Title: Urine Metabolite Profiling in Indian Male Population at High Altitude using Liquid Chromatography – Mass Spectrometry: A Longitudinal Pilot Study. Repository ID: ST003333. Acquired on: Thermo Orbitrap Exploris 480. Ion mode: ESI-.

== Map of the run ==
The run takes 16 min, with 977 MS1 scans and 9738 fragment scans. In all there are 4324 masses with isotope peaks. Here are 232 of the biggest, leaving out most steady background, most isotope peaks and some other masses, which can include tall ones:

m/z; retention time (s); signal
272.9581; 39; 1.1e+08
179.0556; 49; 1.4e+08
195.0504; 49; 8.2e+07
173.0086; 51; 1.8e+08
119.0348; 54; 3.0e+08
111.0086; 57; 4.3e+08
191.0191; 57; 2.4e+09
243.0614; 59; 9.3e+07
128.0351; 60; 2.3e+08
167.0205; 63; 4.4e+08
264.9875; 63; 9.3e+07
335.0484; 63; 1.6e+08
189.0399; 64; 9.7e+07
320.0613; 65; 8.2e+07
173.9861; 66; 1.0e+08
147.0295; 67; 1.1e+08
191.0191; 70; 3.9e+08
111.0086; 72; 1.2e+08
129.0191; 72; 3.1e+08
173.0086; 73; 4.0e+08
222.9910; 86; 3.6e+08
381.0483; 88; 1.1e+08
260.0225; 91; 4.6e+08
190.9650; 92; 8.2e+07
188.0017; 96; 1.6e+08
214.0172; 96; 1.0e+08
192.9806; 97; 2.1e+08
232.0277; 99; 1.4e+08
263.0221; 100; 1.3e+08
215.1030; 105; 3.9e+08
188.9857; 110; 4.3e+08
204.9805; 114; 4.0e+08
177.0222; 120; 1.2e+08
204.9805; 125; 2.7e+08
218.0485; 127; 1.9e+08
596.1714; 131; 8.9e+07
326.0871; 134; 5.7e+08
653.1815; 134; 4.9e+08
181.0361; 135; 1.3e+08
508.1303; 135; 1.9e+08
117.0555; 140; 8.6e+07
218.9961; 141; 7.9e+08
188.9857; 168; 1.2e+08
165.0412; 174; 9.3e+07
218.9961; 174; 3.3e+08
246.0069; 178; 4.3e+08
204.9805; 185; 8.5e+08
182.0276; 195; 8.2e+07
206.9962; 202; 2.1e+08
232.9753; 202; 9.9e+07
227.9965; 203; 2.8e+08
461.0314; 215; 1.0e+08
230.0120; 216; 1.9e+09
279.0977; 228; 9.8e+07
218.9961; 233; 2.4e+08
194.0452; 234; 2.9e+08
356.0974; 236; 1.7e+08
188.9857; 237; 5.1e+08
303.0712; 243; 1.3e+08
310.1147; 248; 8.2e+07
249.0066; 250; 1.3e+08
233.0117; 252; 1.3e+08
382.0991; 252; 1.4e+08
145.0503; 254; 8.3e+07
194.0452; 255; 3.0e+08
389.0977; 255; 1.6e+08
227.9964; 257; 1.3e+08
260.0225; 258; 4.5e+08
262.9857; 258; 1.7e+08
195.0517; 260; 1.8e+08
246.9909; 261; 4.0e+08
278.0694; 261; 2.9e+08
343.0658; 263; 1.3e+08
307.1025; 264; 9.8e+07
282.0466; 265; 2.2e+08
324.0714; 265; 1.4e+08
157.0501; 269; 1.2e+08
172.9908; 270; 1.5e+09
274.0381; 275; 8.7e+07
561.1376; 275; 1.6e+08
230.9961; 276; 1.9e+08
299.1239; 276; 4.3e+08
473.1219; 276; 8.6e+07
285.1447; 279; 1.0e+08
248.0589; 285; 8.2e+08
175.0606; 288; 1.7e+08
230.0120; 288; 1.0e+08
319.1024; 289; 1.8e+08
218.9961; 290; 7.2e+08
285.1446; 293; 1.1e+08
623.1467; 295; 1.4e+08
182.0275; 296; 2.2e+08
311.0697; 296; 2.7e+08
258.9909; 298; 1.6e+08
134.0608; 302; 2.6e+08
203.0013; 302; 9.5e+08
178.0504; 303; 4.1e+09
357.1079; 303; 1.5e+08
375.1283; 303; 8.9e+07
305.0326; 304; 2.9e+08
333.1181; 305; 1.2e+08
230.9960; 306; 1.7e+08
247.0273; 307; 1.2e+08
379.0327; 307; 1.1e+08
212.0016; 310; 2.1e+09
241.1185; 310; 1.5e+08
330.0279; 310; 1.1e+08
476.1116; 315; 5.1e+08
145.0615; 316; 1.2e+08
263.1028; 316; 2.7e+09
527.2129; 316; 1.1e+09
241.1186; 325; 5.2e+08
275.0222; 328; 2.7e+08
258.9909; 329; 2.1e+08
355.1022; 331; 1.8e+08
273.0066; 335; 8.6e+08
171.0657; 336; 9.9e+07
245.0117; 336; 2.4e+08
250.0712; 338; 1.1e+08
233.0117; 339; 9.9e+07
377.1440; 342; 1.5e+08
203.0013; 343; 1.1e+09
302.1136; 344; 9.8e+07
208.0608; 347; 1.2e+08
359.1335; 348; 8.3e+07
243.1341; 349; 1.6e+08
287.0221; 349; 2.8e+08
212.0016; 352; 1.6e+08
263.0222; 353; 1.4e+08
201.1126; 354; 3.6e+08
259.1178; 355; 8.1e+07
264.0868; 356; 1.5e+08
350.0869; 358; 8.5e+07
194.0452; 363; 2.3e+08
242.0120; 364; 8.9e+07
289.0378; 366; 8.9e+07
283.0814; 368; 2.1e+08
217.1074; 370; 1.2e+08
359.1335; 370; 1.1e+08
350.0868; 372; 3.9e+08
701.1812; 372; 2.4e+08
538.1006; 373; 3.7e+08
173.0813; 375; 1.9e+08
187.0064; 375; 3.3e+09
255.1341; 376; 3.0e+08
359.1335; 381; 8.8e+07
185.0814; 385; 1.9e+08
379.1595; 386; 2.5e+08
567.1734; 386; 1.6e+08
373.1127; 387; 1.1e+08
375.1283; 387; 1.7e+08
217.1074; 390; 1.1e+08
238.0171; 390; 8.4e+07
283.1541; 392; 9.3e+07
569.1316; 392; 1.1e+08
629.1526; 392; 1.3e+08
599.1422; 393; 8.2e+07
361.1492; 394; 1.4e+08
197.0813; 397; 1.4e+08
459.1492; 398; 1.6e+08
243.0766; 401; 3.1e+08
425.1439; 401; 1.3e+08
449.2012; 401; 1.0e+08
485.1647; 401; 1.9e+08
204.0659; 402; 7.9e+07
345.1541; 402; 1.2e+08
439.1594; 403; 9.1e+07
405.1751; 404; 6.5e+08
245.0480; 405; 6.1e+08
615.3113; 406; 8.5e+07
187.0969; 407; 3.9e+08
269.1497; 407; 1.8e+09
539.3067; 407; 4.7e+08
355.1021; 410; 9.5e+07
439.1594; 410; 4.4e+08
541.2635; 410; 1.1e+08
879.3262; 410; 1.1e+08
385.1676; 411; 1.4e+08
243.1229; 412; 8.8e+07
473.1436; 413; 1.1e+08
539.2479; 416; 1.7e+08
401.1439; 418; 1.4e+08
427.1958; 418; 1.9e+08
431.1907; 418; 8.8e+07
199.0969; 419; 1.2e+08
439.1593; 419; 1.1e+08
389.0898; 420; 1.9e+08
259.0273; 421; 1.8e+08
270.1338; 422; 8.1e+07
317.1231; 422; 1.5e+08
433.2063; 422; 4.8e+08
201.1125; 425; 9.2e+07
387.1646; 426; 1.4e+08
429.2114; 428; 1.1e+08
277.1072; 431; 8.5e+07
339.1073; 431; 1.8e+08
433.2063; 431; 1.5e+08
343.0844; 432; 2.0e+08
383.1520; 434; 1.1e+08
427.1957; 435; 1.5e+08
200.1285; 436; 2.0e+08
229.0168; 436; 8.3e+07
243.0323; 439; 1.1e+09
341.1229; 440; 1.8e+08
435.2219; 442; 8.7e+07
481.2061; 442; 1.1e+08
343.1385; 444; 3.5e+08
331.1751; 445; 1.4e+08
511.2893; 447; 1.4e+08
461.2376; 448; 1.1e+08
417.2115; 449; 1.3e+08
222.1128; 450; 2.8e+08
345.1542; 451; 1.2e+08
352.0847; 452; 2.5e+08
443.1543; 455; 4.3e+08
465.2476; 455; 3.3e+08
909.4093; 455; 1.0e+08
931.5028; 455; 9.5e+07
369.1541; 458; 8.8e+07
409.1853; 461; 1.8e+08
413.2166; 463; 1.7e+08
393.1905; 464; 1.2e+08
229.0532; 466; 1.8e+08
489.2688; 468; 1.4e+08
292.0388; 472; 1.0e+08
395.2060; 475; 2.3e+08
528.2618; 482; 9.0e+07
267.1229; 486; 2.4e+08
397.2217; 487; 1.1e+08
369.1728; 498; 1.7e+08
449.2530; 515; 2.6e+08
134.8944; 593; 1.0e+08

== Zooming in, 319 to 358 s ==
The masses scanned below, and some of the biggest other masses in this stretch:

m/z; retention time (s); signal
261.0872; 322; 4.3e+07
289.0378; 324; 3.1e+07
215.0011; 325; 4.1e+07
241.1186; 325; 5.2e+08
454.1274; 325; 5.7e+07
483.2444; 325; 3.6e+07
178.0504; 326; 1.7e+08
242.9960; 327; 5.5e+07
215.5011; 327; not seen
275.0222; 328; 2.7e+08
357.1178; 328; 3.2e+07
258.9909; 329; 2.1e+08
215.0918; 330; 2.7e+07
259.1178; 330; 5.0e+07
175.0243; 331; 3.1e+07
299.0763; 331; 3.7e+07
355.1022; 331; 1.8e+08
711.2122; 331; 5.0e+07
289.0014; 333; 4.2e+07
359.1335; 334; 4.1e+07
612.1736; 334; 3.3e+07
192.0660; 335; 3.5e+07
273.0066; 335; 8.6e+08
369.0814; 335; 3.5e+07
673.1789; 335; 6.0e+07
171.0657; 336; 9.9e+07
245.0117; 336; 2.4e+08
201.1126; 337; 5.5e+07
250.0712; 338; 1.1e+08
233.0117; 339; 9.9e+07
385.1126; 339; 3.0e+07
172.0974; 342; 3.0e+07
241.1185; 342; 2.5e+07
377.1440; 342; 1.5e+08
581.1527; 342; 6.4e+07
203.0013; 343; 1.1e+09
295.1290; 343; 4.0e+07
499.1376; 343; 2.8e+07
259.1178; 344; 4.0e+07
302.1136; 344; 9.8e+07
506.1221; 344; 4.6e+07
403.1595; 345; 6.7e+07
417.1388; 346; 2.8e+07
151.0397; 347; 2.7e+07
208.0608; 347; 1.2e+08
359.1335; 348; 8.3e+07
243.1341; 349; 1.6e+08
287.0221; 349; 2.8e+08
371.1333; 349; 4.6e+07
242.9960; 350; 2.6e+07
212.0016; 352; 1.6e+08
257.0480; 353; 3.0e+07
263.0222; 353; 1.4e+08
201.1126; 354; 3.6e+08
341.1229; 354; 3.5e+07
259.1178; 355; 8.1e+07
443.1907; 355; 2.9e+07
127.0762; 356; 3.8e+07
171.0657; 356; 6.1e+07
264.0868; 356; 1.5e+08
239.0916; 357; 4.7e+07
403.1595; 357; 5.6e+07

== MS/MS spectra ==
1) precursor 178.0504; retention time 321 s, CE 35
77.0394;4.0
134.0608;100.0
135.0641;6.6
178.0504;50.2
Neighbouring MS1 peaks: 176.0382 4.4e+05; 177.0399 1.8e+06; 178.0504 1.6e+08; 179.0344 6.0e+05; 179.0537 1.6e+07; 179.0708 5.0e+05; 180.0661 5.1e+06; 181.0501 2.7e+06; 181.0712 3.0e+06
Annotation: The ion is C9H8NO3-.
Peak assignments: 178.0504 precursor; 134.0608 C8H8NO- loss of CO2; 77.0394 C6H5-

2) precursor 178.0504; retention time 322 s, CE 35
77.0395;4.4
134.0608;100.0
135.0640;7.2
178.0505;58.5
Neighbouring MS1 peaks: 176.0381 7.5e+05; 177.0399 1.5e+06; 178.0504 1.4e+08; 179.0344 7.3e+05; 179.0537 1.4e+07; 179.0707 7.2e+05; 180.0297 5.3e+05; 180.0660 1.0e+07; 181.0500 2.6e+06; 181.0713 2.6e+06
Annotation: The ion is C9H8NO3-.
Peak assignments: 178.0505 precursor; 134.0608 C8H8NO- loss of CO2; 77.0395 C6H5-

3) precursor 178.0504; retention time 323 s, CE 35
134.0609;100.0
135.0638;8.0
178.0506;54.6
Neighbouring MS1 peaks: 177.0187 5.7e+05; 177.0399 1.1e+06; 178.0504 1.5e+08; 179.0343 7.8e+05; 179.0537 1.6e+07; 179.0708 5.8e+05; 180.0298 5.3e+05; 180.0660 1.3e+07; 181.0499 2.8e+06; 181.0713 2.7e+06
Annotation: The ion is C9H8NO3-.
Peak assignments: 178.0506 precursor; 134.0609 C8H8NO- loss of CO2

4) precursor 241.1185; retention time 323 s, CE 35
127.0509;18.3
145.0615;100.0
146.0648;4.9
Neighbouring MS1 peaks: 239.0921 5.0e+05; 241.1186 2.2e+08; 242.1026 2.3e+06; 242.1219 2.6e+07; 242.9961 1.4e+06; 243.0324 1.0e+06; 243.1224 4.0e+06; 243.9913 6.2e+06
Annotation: The ion is C11H17N2O4-. Class: Carboxylic acids and derivatives.
Peak assignments: 145.0615 C5H9N2O3- loss of C6H8O; 127.0509 C5H7N2O2-

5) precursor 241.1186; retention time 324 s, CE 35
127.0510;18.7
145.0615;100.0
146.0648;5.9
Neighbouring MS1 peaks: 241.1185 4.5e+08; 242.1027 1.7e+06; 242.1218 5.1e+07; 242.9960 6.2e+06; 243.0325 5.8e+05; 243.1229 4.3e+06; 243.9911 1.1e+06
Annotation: The ion is C11H17N2O4-. Class: Carboxylic acids and derivatives.
Peak assignments: 145.0615 C5H9N2O3- loss of C6H8O; 127.0510 C5H7N2O2-

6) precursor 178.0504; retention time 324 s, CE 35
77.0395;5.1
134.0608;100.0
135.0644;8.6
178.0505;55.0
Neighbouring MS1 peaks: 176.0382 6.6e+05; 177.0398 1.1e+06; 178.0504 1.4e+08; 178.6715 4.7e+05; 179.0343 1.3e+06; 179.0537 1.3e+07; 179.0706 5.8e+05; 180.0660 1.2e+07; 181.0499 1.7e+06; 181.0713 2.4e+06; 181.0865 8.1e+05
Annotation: The ion is C9H8NO3-.
Peak assignments: 178.0505 precursor; 134.0608 C8H8NO- loss of CO2; 77.0395 C6H5-

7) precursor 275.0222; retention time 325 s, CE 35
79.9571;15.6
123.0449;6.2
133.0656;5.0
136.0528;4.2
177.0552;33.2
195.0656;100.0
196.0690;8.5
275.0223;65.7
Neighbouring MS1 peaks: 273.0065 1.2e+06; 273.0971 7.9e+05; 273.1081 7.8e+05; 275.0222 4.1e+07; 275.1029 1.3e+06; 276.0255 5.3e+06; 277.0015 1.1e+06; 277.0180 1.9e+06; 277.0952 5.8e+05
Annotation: C10H12O7S, [M-H]-: Dihydro-ferulic acid sulfate or an isomer (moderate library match). c1cc(CCC(=O)O)cc(OC)c1OS(=O)(=O)O. Belongs to Phenylpropanoids and polyketides / Phenylpropanoic acids.
Peak assignments: 275.0223 precursor; 195.0656 C10H11O4- loss of SO3; 123.0449 C7H7O2-

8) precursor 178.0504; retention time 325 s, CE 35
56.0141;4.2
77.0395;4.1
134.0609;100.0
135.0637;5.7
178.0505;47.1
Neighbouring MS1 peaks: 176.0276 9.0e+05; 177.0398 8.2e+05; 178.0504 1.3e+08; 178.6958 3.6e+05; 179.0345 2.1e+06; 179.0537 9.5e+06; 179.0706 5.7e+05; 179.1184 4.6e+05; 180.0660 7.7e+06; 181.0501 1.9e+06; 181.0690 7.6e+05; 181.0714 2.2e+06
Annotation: The ion is C9H8NO3-.
Peak assignments: 178.0505 precursor; 134.0609 C8H8NO- loss of CO2; 77.0395 C6H5-; 56.0141 C2H2NO-

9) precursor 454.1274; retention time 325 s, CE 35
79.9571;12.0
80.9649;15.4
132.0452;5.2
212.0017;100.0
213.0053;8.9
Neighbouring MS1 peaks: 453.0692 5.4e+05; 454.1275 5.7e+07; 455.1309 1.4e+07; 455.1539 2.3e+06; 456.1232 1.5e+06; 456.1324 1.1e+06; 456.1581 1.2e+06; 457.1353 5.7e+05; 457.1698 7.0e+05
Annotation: Ion formula probably C19H24N3O8S-.
Peak assignments: 212.0017 C8H6NO4S-; 132.0452 C8H6NO-; 80.9649 HO3S-

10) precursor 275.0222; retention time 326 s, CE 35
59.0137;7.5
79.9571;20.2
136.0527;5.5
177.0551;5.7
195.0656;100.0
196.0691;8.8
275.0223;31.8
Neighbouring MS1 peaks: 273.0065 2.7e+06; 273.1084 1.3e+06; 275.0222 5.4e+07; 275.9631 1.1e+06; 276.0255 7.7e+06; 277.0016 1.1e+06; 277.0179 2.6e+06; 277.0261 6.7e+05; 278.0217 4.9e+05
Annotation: Level 2: Dihydro-ferulic acid sulfate | C10H12O7S | [M-H]- | C(CC(=O)O)c1ccc(OS(=O)(=O)O)c(OC)c1 Stereochemistry is not determined. Compound class: Phenylpropanoic acids.
Peak assignments: 275.0223 precursor; 195.0656 C10H11O4- loss of SO3; 59.0137 C2H3O2- acetate or sugar cross-ring ion

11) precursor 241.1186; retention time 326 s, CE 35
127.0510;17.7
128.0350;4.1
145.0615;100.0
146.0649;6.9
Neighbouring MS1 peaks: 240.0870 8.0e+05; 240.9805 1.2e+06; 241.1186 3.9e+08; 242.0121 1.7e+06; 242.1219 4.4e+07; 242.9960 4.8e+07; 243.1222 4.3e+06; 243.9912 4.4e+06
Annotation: The ion is C11H17N2O4-. Class: Carboxylic acids and derivatives.
Peak assignments: 145.0615 C5H9N2O3- loss of C6H8O; 128.0350 C5H6NO3-; 127.0510 C5H7N2O2-

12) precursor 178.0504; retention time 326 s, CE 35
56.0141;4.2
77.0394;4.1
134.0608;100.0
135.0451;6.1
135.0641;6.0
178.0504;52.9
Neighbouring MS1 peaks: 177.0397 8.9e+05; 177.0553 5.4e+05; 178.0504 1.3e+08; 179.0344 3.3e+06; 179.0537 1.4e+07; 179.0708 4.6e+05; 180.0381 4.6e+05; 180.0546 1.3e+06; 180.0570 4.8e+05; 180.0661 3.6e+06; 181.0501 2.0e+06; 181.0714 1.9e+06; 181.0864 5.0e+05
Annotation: The ion is C9H8NO3-.
Peak assignments: 178.0504 precursor; 135.0451 C8H7O2- loss of HNCO; 134.0608 C8H8NO- loss of CO2; 77.0394 C6H5-; 56.0141 C2H2NO-

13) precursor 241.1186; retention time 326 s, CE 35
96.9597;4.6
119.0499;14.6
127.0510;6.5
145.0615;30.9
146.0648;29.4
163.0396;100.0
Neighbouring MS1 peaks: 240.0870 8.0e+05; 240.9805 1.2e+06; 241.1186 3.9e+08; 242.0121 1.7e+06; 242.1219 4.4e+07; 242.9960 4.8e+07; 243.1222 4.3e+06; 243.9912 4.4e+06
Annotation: Ion formula probably C11H17N2O4-. Class: Carboxylic acids and derivatives.
Peak assignments: 163.0396 C9H7O3-; 145.0615 C5H9N2O3- loss of C6H8O; 127.0510 C5H7N2O2-; 119.0499 C8H7O-

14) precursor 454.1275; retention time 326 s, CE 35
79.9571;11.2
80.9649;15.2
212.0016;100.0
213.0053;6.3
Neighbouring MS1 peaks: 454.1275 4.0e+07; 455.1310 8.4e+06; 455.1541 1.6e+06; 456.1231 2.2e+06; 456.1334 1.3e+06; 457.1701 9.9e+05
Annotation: Ion formula probably C19H24N3O8S-.
Peak assignments: 212.0016 C8H6NO4S-; 80.9649 HO3S-

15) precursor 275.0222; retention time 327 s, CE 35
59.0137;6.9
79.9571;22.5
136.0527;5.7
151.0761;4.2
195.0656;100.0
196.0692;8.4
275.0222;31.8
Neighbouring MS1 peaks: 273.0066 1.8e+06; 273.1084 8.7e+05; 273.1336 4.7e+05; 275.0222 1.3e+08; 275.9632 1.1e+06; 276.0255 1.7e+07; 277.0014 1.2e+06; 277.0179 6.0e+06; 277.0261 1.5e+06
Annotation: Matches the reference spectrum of Dihydro-ferulic acid sulfate. Formula C10H12O7S, ion [M-H]-, structure COc1cc(CCC(=O)O)ccc1OS(=O)(=O)O. Regioisomers cannot be ruled out by MS2. Class: Phenylpropanoids and polyketides > Phenylpropanoic acids.
Peak assignments: 275.0222 precursor; 195.0656 C10H11O4- loss of SO3; 151.0761 C9H11O2-; 59.0137 C2H3O2- acetate or sugar cross-ring ion

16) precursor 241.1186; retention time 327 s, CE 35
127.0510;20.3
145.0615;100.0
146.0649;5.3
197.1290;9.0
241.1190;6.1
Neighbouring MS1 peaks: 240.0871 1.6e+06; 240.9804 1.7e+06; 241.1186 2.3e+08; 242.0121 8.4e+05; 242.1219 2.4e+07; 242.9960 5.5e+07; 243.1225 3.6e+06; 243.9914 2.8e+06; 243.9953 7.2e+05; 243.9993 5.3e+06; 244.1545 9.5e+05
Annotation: The ion is C11H17N2O4-. Class: Carboxylic acids and derivatives.
Peak assignments: 241.1190 precursor; 197.1290 C10H17N2O2- loss of CO2; 145.0615 C5H9N2O3- loss of C6H8O; 127.0510 C5H7N2O2-

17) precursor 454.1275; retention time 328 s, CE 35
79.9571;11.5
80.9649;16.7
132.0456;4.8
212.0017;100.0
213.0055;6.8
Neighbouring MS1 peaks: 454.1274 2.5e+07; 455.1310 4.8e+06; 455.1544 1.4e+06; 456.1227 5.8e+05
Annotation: Ion formula probably C19H24N3O8S-.
Peak assignments: 212.0017 C8H6NO4S-; 132.0456 C8H6NO-; 80.9649 HO3S-

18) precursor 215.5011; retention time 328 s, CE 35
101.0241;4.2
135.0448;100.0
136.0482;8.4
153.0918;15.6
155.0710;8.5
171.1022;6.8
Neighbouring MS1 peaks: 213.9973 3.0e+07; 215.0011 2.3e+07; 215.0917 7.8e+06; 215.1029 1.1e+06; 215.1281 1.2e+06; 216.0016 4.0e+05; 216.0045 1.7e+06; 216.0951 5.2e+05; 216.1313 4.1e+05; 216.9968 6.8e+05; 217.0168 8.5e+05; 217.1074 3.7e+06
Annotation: No annotation.

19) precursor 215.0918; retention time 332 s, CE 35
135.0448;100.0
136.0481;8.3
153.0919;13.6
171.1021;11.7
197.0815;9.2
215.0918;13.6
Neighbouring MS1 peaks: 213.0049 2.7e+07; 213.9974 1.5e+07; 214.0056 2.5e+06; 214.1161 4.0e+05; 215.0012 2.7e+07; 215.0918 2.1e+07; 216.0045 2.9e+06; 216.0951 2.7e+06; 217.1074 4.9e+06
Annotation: Ion C10H15O5-, likely [M-H]- of C10H16O5; structure open. The spectrum may be mixed.
Peak assignments: 215.0918 precursor; 197.0815 C10H13O4- loss of H2O; 171.1021 C9H15O3- loss of CO2; 153.0919 C9H13O2- loss of CH2O3; 135.0448 C8H7O2-

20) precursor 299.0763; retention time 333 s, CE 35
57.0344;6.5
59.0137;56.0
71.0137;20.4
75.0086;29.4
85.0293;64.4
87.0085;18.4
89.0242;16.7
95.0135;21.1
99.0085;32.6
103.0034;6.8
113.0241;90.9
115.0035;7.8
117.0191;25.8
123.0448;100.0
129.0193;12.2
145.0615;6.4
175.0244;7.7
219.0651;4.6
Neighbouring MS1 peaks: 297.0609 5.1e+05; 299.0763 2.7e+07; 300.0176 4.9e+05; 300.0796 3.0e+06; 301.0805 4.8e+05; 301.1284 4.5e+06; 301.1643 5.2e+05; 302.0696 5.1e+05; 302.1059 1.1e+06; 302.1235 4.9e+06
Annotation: Ion C13H15O8-, likely [M-H]- of C13H16O8; structure open.
Peak assignments: 219.0651 C12H11O4- loss of CH4O4; 175.0244 C6H7O6-; 129.0193 C5H5O4-; 123.0448 C7H7O2-; 117.0191 C4H5O4-; 115.0035 C4H3O4-; 113.0241 C5H5O3-; 103.0034 C3H3O4-; 99.0085 C4H3O3-; 95.0135 C5H3O2-; 89.0242 C3H5O3-; 87.0085 C3H3O3-; 85.0293 C4H5O2-; 75.0086 C2H3O3-; 71.0137 C3H3O2-; 59.0137 C2H3O2-; 57.0344 C3H5O-

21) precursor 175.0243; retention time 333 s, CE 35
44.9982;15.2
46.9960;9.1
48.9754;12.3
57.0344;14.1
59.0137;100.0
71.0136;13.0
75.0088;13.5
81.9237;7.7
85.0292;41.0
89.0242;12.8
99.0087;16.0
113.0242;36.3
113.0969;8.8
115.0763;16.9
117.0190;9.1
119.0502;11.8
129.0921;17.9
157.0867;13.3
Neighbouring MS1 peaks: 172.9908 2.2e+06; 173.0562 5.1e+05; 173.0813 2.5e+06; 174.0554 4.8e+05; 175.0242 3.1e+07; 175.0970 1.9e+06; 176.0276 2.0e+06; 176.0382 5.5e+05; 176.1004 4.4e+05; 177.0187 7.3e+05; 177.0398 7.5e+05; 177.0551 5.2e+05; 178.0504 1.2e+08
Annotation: Ion C6H7O6-, likely [M-H]- of C6H8O6; structure open.
Peak assignments: 117.0190 C4H5O4- loss of C2H2O2; 113.0242 C5H5O3- loss of CH2O3; 99.0087 C4H3O3- loss of C2H4O3; 89.0242 C3H5O3- loss of C3H2O3; 85.0292 C4H5O2- loss of C2H2O4; 75.0088 C2H3O3-; 71.0136 C3H3O2-; 59.0137 C2H3O2-; 57.0344 C3H5O-; 44.9982 CHO2-

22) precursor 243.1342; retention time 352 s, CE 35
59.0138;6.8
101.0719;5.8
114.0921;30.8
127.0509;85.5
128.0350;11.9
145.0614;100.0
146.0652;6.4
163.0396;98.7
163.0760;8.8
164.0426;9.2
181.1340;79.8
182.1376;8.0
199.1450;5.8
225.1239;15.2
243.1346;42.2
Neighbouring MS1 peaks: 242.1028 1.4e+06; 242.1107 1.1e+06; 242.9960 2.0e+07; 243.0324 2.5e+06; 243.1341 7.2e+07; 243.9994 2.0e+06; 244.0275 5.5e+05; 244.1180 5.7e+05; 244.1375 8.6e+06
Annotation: Tentatively isocaproylglutamine, CC(C)CCC(=O)NC(CCC(N)=O)C(=O)O or a related isomer (C11H20N2O4, [M-H]-). Class: Carboxylic acids and derivatives.
Peak assignments: 243.1346 precursor; 225.1239 C11H17N2O3- loss of H2O; 199.1450 C10H19N2O2- loss of CO2; 181.1340 C10H17N2O- loss of CH2O3; 163.0760 C10H11O2-; 145.0614 C5H9N2O3- loss of C6H10O; 128.0350 C5H6NO3-; 127.0509 C5H7N2O2-; 114.0921 C6H12NO-; 101.0719 C4H9N2O-; 59.0138 C2H3O2-

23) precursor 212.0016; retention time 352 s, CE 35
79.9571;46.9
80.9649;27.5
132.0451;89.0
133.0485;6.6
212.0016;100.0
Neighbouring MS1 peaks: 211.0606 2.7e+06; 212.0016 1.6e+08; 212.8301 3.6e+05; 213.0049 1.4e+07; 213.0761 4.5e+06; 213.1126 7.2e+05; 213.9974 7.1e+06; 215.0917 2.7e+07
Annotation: [M-H]- of C8H7NO4S; best candidate, uncertain: Indoxyl sulfate, O=S(=O)(O)Oc1c[nH]c2ccccc12. Class: Organic sulfuric acids and derivatives.
Peak assignments: 212.0016 precursor; 132.0451 C8H6NO- loss of SO3; 80.9649 HO3S-
Possible structures for C8H7NO4S [M-H]- (probability): Indoxyl sulfate, O=S(=O)(O)Oc1c[nH]c2ccccc12: 0.65; O=S(=O)(O)Oc1ccc2[nH]ccc2c1 (in silico): 0.03; not listed: 0.32

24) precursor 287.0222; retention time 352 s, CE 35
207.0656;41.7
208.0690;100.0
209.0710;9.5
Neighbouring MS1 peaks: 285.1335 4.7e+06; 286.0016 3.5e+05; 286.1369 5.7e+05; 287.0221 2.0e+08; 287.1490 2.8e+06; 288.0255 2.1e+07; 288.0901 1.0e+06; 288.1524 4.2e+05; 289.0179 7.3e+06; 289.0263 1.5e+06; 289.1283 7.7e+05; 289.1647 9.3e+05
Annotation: Ion C11H11O7S-, likely [M-H]- of C11H12O7S; structure open. Much of the strong signal is not assigned to this ion.

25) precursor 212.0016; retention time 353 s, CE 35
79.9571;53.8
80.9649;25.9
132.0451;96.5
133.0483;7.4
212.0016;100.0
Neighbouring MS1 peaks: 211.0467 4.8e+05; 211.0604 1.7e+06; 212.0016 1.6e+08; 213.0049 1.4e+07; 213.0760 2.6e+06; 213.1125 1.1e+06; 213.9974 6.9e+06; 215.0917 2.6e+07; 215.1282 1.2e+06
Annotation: [M-H]- of C8H7NO4S; best candidate, uncertain: Indoxyl sulfate, O=S(=O)(O)Oc1c[nH]c2ccccc12. Class: Organic sulfuric acids and derivatives.
Peak assignments: 212.0016 precursor; 132.0451 C8H6NO- loss of SO3; 80.9649 HO3S-
Possible structures for C8H7NO4S [M-H]- (probability): Indoxyl sulfate, O=S(=O)(O)Oc1c[nH]c2ccccc12: 0.65; O=S(=O)(O)Oc1ccc2[nH]ccc2c1 (in silico): 0.03; not listed: 0.32

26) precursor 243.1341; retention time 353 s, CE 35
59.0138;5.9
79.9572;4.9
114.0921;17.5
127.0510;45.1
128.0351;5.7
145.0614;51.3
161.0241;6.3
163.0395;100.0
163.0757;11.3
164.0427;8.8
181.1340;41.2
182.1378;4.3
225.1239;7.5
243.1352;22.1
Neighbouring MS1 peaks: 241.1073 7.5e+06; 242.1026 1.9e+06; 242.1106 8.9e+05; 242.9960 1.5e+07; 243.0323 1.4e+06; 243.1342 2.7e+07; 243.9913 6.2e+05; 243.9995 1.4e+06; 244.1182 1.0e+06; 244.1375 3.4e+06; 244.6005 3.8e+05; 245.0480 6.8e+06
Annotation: The ion is C11H19N2O4-. Class: Carboxylic acids and derivatives.
Peak assignments: 243.1352 precursor; 225.1239 C11H17N2O3- loss of H2O; 181.1340 C10H17N2O- loss of CH2O3; 163.0757 C10H11O2-; 145.0614 C5H9N2O3- loss of C6H10O; 128.0351 C5H6NO3-; 127.0510 C5H7N2O2-; 114.0921 C6H12NO-; 59.0138 C2H3O2-

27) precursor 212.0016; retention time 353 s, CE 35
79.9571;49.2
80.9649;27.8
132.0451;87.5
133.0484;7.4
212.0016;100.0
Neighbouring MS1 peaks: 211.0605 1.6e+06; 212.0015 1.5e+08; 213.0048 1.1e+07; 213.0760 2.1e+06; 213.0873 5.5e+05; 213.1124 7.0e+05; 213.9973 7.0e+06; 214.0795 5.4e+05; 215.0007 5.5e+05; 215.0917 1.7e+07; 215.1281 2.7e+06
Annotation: [M-H]- of C8H7NO4S; best candidate, uncertain: Indoxyl sulfate, O=S(=O)(O)Oc1c[nH]c2ccccc12. Class: Organic sulfuric acids and derivatives.
Peak assignments: 212.0016 precursor; 132.0451 C8H6NO- loss of SO3; 80.9649 HO3S-
Possible structures for C8H7NO4S [M-H]- (probability): Indoxyl sulfate, O=S(=O)(O)Oc1c[nH]c2ccccc12: 0.65; O=S(=O)(O)Oc1ccc2[nH]ccc2c1 (in silico): 0.03; not listed: 0.32

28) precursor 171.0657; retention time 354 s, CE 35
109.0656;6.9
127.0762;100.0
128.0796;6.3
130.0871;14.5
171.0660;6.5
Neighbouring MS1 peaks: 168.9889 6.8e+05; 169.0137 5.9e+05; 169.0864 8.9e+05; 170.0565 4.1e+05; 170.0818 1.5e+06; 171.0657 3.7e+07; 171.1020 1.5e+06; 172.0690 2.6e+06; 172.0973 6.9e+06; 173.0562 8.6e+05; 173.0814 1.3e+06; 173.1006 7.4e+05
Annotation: Ion formula probably C8H11O4-. This spectrum alone may not be enough to confirm it.
Peak assignments: 171.0660 precursor; 127.0762 C7H11O2- loss of CO2; 109.0656 C7H9O- loss of CH2O3
Possible structures for C8H12O4 [M-H]- (probability): 1,2-Cyclohexanedicarboxylic acid, O=C(O)C1CCCCC1C(=O)O: 0.07; not listed: 0.93

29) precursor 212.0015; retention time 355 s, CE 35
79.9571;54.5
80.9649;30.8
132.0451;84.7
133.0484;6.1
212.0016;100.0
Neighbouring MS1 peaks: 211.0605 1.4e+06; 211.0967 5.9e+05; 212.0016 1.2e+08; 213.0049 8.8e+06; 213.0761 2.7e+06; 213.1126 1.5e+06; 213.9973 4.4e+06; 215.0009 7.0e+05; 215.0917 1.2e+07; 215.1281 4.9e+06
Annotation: [M-H]- of C8H7NO4S; best candidate, uncertain: Indoxyl sulfate, O=S(=O)(O)Oc1c[nH]c2ccccc12. Class: Organic sulfuric acids and derivatives.
Peak assignments: 212.0016 precursor; 132.0451 C8H6NO- loss of SO3; 80.9649 HO3S-
Possible structures for C8H7NO4S [M-H]- (probability): Indoxyl sulfate, O=S(=O)(O)Oc1c[nH]c2ccccc12: 0.65; O=S(=O)(O)Oc1ccc2[nH]ccc2c1 (in silico): 0.03; not listed: 0.32

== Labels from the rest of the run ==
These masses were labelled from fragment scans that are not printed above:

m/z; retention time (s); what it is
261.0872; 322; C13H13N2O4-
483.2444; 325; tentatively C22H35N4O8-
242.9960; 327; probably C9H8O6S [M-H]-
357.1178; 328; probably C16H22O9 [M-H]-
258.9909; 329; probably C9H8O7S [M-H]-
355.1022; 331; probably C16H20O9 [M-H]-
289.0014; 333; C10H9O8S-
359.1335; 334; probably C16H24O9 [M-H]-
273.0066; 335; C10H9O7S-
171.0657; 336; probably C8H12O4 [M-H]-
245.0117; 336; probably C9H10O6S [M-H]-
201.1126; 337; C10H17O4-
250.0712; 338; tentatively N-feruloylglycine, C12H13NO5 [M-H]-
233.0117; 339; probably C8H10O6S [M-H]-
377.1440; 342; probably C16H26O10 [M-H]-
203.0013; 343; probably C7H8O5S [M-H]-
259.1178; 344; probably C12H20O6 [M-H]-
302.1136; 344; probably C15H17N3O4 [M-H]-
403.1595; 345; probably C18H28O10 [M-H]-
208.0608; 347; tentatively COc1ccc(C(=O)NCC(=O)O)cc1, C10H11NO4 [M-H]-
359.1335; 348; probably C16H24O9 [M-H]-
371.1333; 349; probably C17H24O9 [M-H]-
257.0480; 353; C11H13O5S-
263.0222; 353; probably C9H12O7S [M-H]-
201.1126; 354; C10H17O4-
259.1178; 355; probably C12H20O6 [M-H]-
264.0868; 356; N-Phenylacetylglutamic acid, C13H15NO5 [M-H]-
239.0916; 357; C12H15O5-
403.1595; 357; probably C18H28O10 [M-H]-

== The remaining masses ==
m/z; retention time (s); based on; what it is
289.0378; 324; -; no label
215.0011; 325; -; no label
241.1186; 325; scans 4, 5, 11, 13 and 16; C11H17N2O4-
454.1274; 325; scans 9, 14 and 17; tentatively C19H24N3O8S-
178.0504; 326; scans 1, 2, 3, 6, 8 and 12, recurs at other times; C9H8NO3- (perhaps background, or a peak's tail)
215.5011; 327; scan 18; no label
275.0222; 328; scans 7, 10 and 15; putatively Dihydro-ferulic acid sulfate, C10H12O7S [M-H]-
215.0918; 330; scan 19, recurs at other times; probably C10H16O5 [M-H]- (the spectrum may be mixed) (perhaps background, or a peak's tail)
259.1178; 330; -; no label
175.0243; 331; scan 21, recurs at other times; probably C6H8O6 [M-H]- (perhaps background, or a peak's tail)
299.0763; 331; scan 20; probably C13H16O8 [M-H]-
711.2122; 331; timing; probably [2M-H]- of the molecule that gives 355.1022 (C16H20O9)
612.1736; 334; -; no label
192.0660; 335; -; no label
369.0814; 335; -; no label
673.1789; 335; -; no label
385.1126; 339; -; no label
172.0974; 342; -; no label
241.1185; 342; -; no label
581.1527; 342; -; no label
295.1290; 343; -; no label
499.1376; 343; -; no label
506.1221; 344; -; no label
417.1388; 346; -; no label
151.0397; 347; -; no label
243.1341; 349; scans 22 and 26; tentatively isocaproylglutamine or an isomer, C11H20N2O4 [M-H]-
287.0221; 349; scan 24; probably C11H12O7S [M-H]- (the spectrum may be mixed)
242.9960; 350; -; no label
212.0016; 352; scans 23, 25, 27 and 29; tentatively Indoxyl sulfate, C8H7NO4S [M-H]-
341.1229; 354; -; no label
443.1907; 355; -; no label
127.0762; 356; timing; probably an in-source fragment of the molecule that gives 171.0657 (tentatively C8H11O4-)
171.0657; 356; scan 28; tentatively C8H11O4-

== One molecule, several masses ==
- At 331 s, 2 masses probably come from one molecule, C16H20O9: 355.1022 [M-H]- and 711.2122 [2M-H]-.